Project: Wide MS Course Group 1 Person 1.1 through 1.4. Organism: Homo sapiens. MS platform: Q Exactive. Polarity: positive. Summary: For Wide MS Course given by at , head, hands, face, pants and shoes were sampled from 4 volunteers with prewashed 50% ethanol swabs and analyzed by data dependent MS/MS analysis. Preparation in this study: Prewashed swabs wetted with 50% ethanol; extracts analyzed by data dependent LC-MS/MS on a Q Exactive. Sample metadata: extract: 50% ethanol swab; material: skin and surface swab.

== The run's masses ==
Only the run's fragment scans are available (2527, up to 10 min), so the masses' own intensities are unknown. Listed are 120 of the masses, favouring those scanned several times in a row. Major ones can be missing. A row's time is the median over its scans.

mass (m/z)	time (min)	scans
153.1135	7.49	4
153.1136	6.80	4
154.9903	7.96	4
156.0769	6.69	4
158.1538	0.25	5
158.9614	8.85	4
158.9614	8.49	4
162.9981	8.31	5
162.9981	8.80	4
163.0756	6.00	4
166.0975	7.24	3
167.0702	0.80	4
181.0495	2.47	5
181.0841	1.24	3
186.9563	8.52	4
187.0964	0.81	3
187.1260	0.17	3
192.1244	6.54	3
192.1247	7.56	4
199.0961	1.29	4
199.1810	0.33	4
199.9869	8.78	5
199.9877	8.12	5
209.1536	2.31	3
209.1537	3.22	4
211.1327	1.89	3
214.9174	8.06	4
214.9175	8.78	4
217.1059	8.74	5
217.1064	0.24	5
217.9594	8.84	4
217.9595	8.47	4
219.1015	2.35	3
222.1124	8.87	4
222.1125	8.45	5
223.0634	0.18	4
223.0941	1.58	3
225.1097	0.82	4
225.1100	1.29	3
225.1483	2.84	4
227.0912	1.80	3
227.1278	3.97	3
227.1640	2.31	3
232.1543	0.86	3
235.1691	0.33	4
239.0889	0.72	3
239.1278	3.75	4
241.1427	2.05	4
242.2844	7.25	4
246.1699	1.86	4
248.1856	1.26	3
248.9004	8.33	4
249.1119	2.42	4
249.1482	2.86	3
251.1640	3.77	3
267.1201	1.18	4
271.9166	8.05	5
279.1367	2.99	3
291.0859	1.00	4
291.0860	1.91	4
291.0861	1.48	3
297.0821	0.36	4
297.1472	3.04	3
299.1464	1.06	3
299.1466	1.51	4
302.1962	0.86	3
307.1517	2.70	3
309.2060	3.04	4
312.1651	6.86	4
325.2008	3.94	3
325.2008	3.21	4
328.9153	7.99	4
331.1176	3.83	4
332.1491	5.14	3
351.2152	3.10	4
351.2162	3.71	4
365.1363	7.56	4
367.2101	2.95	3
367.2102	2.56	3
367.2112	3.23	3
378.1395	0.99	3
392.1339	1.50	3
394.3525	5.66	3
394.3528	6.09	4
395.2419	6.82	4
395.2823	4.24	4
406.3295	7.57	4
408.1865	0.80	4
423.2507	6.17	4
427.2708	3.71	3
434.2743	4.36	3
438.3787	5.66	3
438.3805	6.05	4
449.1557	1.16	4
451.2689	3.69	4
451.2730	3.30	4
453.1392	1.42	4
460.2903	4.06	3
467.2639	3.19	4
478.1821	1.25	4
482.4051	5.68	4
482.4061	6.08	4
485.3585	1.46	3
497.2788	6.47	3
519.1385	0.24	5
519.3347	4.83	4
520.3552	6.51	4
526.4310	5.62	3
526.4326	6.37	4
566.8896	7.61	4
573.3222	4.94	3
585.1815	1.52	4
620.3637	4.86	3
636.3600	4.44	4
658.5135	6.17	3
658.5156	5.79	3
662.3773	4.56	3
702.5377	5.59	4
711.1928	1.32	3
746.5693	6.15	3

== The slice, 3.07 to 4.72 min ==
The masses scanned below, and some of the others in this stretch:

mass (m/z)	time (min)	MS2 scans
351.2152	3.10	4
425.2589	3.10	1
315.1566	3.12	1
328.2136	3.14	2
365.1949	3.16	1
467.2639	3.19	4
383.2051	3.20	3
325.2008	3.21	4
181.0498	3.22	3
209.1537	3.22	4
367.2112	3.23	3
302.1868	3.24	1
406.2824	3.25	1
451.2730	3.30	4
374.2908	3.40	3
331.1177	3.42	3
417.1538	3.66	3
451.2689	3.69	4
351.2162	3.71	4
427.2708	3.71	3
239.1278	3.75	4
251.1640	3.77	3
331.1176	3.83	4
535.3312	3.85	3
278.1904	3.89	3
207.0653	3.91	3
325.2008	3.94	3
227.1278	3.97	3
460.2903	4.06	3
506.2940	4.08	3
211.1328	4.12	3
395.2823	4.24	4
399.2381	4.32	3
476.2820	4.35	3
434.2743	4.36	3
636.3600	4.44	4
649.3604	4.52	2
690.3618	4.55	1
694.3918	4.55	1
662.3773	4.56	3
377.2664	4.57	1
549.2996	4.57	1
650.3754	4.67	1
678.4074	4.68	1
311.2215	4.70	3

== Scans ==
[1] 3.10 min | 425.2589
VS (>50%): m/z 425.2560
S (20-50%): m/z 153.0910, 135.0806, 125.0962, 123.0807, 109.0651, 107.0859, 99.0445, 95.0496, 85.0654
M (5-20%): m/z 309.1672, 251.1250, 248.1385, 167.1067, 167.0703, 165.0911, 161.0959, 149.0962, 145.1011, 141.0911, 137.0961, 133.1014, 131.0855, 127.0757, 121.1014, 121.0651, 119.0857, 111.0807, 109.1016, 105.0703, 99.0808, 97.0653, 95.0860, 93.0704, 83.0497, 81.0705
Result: Low-mass fragments fit 145.1011 C11H13+, 141.0911 C8H13O2+, 137.0961 C9H13O+, 131.0855 C10H11+, 127.0757 C7H11O2+, 121.0651 C8H9O+, 119.0857 C9H11+, 111.0807 C7H11O+, 109.1016 C8H13+, 109.0651 C7H9O+, 107.0859 C8H11+, 105.0703 C8H9+, 99.0808 C6H11O+, 99.0445 C5H7O2+, 97.0653 C6H9O+, 95.0860 C7H11+, 95.0496 C6H7O+, 93.0704 C7H9+, 85.0654 C5H9O+, 83.0497 C5H7O+, 81.0705 C6H9+.

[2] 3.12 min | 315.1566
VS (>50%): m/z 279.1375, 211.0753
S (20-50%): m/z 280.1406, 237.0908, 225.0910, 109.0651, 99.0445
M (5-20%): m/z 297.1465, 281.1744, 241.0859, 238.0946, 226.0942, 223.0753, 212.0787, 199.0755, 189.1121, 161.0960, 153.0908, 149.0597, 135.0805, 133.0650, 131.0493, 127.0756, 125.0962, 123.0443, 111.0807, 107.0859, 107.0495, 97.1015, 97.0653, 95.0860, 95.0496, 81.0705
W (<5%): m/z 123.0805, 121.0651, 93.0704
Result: Low-mass fragments fit 127.0756 C7H11O2+, 123.0443 C7H7O2+, 111.0807 C7H11O+, 109.0651 C7H9O+, 107.0859 C8H11+, 107.0495 C7H7O+, 99.0445 C5H7O2+, 97.1015 C7H13+, 97.0653 C6H9O+, 95.0860 C7H11+, 95.0496 C6H7O+, 81.0705 C6H9+.

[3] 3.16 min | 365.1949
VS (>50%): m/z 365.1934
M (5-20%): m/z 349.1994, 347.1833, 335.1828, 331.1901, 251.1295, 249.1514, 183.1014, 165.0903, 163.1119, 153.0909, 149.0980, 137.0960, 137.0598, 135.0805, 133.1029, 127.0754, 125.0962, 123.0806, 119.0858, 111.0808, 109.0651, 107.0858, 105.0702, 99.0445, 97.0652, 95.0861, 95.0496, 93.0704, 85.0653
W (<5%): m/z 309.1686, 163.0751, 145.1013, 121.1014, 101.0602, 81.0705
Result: The ion at 183.1014 would be the monomer if this is a proton-bound dimer. Low-mass fragments fit 163.1119 C11H15O+, 145.1013 C11H13+, 137.0960 C9H13O+, 127.0754 C7H11O2+, 119.0858 C9H11+, 111.0808 C7H11O+, 109.0651 C7H9O+, 107.0858 C8H11+, 105.0702 C8H9+, 101.0602 C5H9O2+, 99.0445 C5H7O2+, 97.0652 C6H9O+, 95.0861 C7H11+, 95.0496 C6H7O+, 93.0704 C7H9+, 85.0653 C5H9O+, 81.0705 C6H9+.

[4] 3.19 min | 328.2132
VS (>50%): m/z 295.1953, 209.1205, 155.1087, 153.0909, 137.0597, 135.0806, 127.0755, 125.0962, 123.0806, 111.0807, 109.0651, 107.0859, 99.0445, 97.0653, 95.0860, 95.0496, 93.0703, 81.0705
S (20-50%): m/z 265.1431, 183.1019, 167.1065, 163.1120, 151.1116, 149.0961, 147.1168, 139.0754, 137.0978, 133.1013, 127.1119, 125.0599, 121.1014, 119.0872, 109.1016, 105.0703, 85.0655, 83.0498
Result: Tentative composition C17H30NO5+.
Peaks: 265.1431 = C15H21O4+; 209.1205 = C15H15N+•; 183.1019 = C10H15O3+; 167.1065 = C10H15O2+; 163.1120 = C11H15O+; 151.1116 = C10H15O+; 147.1168 = C11H15+; 139.0754 = C8H11O2+; 137.0597 = C8H9O2+; 127.1119 = C8H15O+; 127.0755 = C7H11O2+; 125.0599 = C7H9O2+; 111.0807 = C7H11O+; 109.1016 = C8H13+; 109.0651 = C7H9O+; 107.0859 = C8H11+; 105.0703 = C8H9+; 99.0445 = C5H7O2+; 97.0653 = C6H9O+; 95.0860 = C7H11+; 95.0496 = C6H7O+; 93.0703 = C7H9+; 85.0655 = C5H9O+; 83.0498 = C5H7O+; 81.0705 = C6H9+

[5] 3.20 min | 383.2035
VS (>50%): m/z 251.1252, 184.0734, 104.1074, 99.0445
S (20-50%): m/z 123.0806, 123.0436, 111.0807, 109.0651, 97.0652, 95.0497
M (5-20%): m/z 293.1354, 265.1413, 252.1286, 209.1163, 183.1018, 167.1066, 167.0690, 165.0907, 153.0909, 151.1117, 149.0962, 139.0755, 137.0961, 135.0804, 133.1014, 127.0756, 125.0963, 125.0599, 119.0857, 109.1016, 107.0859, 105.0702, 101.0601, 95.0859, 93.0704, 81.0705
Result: Low-mass fragments fit 151.1117 C10H15O+, 137.0961 C9H13O+, 127.0756 C7H11O2+, 125.0599 C7H9O2+, 119.0857 C9H11+, 111.0807 C7H11O+, 109.1016 C8H13+, 109.0651 C7H9O+, 107.0859 C8H11+, 105.0702 C8H9+, 104.1074 C5H14NO+, 101.0601 C5H9O2+, 99.0445 C5H7O2+, 97.0652 C6H9O+, 95.0859 C7H11+, 95.0497 C6H7O+, 93.0704 C7H9+, 81.0705 C6H9+. Often a marker: 104.1074 (choline); isomers are possible.

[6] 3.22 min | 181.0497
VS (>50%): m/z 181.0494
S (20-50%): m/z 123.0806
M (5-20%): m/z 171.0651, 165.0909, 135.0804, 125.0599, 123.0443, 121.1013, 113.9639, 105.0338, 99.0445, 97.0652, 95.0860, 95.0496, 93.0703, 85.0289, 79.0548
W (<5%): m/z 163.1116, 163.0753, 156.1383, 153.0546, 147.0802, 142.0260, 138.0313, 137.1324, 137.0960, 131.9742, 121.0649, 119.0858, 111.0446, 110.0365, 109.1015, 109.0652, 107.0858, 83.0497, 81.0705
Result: The ion is C9H9O4+.
Peaks: 181.0494 = precursor; 153.0546 = C8H9O3+ (loss of CO); 142.0260 = C6H6O4+•; 125.0599 = C7H9O2+ (loss of C2O2); 123.0443 = C7H7O2+ (loss of C2H2O2); 111.0446 = C6H7O2+ (loss of C3H2O2); 110.0365 = C6H6O2+•; 109.0652 = C7H9O+ (loss of C2O3); 105.0338 = C7H5O+ (loss of C2H4O3); 99.0445 = C5H7O2+ (loss of C4H2O2); 97.0652 = C6H9O+ (loss of C3O3); 95.0496 = C6H7O+ (loss of C3H2O3); 93.0703 = C7H9+ (loss of C2O4); 85.0289 = C4H5O2+ (loss of C5H4O2); 83.0497 = C5H7O+ (loss of C4H2O3); 81.0705 = C6H9+ (loss of C3O4); 79.0548 = C6H7+

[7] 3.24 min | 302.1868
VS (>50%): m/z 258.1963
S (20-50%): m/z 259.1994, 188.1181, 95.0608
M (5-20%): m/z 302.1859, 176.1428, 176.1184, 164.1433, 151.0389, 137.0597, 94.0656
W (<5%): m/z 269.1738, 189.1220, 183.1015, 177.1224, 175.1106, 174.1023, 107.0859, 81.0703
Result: Mass differences fit CO2 to 258.1963. Formula candidates: C17H24N3O2+ 0.61. Top candidate: [M+H]+ of C17H23N3O2. Under C17H24N3O2+: fragments: 258.1963 C16H24N3+, 188.1181 C11H14N3+, 176.1428 C12H18N+, 176.1184 C10H14N3+, 164.1433 C11H18N+, 137.0597 C8H9O2+, 95.0608 C5H7N2+, 94.0656 C6H8N+.

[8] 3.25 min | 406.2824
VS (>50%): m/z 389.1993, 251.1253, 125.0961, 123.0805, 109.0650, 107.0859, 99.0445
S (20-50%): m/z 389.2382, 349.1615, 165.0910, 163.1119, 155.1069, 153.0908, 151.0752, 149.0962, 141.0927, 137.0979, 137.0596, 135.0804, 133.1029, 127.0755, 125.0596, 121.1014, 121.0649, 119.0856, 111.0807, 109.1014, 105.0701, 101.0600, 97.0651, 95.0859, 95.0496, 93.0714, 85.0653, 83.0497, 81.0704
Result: Low-mass fragments fit 163.1119 C11H15O+, 155.1069 C9H15O2+, 127.0755 C7H11O2+, 125.0596 C7H9O2+, 121.0649 C8H9O+, 119.0856 C9H11+, 111.0807 C7H11O+, 109.1014 C8H13+, 109.0650 C7H9O+, 107.0859 C8H11+, 105.0701 C8H9+, 101.0600 C5H9O2+, 99.0445 C5H7O2+, 97.0651 C6H9O+, 95.0859 C7H11+, 95.0496 C6H7O+, 85.0653 C5H9O+, 83.0497 C5H7O+, 81.0704 C6H9+.

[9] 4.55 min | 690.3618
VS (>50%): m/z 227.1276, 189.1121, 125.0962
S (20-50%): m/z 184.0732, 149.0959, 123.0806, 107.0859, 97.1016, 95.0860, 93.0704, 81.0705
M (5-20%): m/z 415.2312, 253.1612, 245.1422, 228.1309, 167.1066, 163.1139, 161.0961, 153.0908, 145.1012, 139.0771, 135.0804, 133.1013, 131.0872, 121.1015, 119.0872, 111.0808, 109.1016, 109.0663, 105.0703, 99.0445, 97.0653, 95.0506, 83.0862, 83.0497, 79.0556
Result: Low-mass fragments fit 145.1012 C11H13+, 111.0808 C7H11O+, 109.1016 C8H13+, 107.0859 C8H11+, 105.0703 C8H9+, 99.0445 C5H7O2+, 97.1016 C7H13+, 97.0653 C6H9O+, 95.0860 C7H11+, 93.0704 C7H9+, 83.0862 C6H11+, 83.0497 C5H7O+, 81.0705 C6H9+.

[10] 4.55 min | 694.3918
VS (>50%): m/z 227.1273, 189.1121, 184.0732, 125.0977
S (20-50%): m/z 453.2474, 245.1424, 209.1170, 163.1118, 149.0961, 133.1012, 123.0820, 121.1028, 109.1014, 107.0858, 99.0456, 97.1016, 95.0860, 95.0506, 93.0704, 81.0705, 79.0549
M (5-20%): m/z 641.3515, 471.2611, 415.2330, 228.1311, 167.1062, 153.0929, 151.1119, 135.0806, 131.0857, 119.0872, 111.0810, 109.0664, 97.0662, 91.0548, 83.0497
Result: Low-mass fragments fit 163.1118 C11H15O+, 151.1119 C10H15O+, 131.0857 C10H11+, 111.0810 C7H11O+, 109.1014 C8H13+, 107.0858 C8H11+, 97.1016 C7H13+, 95.0860 C7H11+, 93.0704 C7H9+, 91.0548 C7H7+, 83.0497 C5H7O+, 81.0705 C6H9+, 79.0549 C6H7+. Often a marker: 91.0548 (benzyl or tropylium); isomers are possible.

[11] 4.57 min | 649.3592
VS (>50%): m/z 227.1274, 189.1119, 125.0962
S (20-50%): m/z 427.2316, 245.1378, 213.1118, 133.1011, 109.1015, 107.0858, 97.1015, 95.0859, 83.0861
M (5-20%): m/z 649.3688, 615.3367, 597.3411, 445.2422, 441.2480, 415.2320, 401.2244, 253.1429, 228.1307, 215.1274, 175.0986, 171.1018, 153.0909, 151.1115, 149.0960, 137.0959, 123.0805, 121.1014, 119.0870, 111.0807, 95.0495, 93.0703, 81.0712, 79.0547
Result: Low-mass fragments fit 171.1018 C9H15O3+, 151.1115 C10H15O+, 137.0959 C9H13O+, 111.0807 C7H11O+, 109.1015 C8H13+, 107.0858 C8H11+, 97.1015 C7H13+, 95.0859 C7H11+, 95.0495 C6H7O+, 93.0703 C7H9+, 83.0861 C6H11+, 79.0547 C6H7+.

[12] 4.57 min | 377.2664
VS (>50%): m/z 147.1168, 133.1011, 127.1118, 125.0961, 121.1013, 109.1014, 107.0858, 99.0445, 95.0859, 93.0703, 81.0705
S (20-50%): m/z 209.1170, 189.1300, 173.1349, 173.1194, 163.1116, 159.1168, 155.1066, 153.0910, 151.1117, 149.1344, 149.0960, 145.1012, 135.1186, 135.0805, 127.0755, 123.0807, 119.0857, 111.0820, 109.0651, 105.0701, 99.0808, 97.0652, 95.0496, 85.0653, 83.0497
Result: Tentative composition C23H37O4+.
Peaks: 209.1170 = C12H17O3+; 163.1116 = C11H15O+; 159.1168 = C12H15+; 155.1066 = C9H15O2+; 151.1117 = C10H15O+; 147.1168 = C11H15+; 145.1012 = C11H13+; 127.1118 = C8H15O+; 127.0755 = C7H11O2+; 119.0857 = C9H11+; 109.1014 = C8H13+; 109.0651 = C7H9O+; 107.0858 = C8H11+; 105.0701 = C8H9+; 99.0808 = C6H11O+; 99.0445 = C5H7O2+; 97.0652 = C6H9O+; 95.0859 = C7H11+; 95.0496 = C6H7O+; 93.0703 = C7H9+; 85.0653 = C5H9O+; 83.0497 = C5H7O+; 81.0705 = C6H9+

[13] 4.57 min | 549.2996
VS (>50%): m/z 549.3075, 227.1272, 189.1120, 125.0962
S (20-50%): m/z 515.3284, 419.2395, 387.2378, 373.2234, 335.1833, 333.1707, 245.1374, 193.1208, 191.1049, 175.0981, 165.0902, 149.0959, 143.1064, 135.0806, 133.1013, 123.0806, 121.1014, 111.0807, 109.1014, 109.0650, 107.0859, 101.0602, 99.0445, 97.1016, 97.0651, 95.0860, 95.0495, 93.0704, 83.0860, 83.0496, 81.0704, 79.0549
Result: Low-mass fragments fit 143.1064 C8H15O2+, 111.0807 C7H11O+, 109.1014 C8H13+, 109.0650 C7H9O+, 107.0859 C8H11+, 101.0602 C5H9O2+, 99.0445 C5H7O2+, 97.1016 C7H13+, 97.0651 C6H9O+, 95.0860 C7H11+, 95.0495 C6H7O+, 93.0704 C7H9+, 83.0860 C6H11+, 83.0496 C5H7O+, 81.0704 C6H9+, 79.0549 C6H7+.

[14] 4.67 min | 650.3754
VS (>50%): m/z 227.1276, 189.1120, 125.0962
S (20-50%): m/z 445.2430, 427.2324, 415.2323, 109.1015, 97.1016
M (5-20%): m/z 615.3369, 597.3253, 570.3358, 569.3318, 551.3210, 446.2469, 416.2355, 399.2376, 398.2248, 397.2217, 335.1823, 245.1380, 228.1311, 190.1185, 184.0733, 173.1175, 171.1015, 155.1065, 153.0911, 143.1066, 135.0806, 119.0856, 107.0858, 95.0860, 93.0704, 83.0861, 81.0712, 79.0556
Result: Tentative composition C31H56NO13+.
Peaks: 615.3369 = C31H51O12+ (loss of H2O + NH3); 597.3253 = C31H49O11+ (loss of 2 H2O + NH3); 569.3318 = C30H49O10+; 551.3210 = C30H47O9+; 445.2430 = C22H37O9+; 427.2324 = C22H35O8+; 415.2323 = C21H35O8+; 399.2376 = C21H35O7+; 397.2217 = C21H33O7+; 245.1380 = C12H21O5+; 227.1276 = C12H19O4+; 189.1120 = C9H17O4+; 173.1175 = C9H17O3+; 171.1015 = C9H15O3+; 155.1065 = C9H15O2+; 143.1066 = C8H15O2+; 119.0856 = C9H11+; 109.1015 = C8H13+; 107.0858 = C8H11+; 97.1016 = C7H13+; 95.0860 = C7H11+; 93.0704 = C7H9+; 83.0861 = C6H11+

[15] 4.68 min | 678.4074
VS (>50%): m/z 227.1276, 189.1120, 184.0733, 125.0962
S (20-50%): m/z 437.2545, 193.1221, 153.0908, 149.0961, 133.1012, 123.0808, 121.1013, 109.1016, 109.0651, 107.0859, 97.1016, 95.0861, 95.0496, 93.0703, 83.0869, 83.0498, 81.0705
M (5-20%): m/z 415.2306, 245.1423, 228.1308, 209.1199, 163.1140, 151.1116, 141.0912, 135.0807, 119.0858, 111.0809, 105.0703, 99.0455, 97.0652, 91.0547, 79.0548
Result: Low-mass fragments fit 151.1116 C10H15O+, 141.0912 C8H13O2+, 119.0858 C9H11+, 111.0809 C7H11O+, 109.1016 C8H13+, 109.0651 C7H9O+, 107.0859 C8H11+, 105.0703 C8H9+, 97.1016 C7H13+, 97.0652 C6H9O+, 95.0861 C7H11+, 95.0496 C6H7O+, 93.0703 C7H9+, 91.0547 C7H7+, 83.0498 C5H7O+, 81.0705 C6H9+, 79.0548 C6H7+.

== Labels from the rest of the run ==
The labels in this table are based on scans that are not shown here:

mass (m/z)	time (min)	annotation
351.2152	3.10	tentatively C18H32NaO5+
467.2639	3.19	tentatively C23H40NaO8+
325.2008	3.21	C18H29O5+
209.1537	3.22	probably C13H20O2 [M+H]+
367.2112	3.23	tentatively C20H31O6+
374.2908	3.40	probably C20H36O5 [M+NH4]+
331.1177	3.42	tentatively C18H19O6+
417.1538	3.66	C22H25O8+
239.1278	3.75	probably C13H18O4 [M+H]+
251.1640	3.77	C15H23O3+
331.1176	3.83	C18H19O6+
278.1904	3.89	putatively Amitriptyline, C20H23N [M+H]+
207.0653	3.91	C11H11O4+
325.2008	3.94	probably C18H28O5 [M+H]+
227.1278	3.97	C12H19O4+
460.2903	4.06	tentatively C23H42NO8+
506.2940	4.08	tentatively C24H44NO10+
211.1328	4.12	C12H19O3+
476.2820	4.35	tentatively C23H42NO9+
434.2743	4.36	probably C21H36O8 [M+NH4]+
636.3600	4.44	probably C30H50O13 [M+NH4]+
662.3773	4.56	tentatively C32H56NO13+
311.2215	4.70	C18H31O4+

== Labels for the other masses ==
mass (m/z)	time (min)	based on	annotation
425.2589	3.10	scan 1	no label
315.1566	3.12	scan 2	no label
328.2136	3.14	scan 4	tentatively C17H30NO5+
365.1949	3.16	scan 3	no label
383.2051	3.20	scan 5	no label
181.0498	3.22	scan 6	C9H9O4+
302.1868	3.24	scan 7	no label
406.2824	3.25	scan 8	no label
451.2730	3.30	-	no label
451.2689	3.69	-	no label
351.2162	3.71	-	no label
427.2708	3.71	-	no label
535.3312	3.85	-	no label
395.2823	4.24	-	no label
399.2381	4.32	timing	probably [M+H-H2O]+ of the molecule that gives 434.2743 (C21H36O8)
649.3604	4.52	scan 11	no label
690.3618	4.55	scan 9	no label
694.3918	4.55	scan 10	no label
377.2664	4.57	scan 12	tentatively C23H37O4+
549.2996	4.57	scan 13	no label
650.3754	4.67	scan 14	tentatively C31H56NO13+
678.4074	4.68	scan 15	no label

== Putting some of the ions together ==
- At 4.36 min, 2 masses probably come from one molecule, C21H36O8: 434.2743 [M+NH4]+ and 399.2381 [M+H-H2O]+.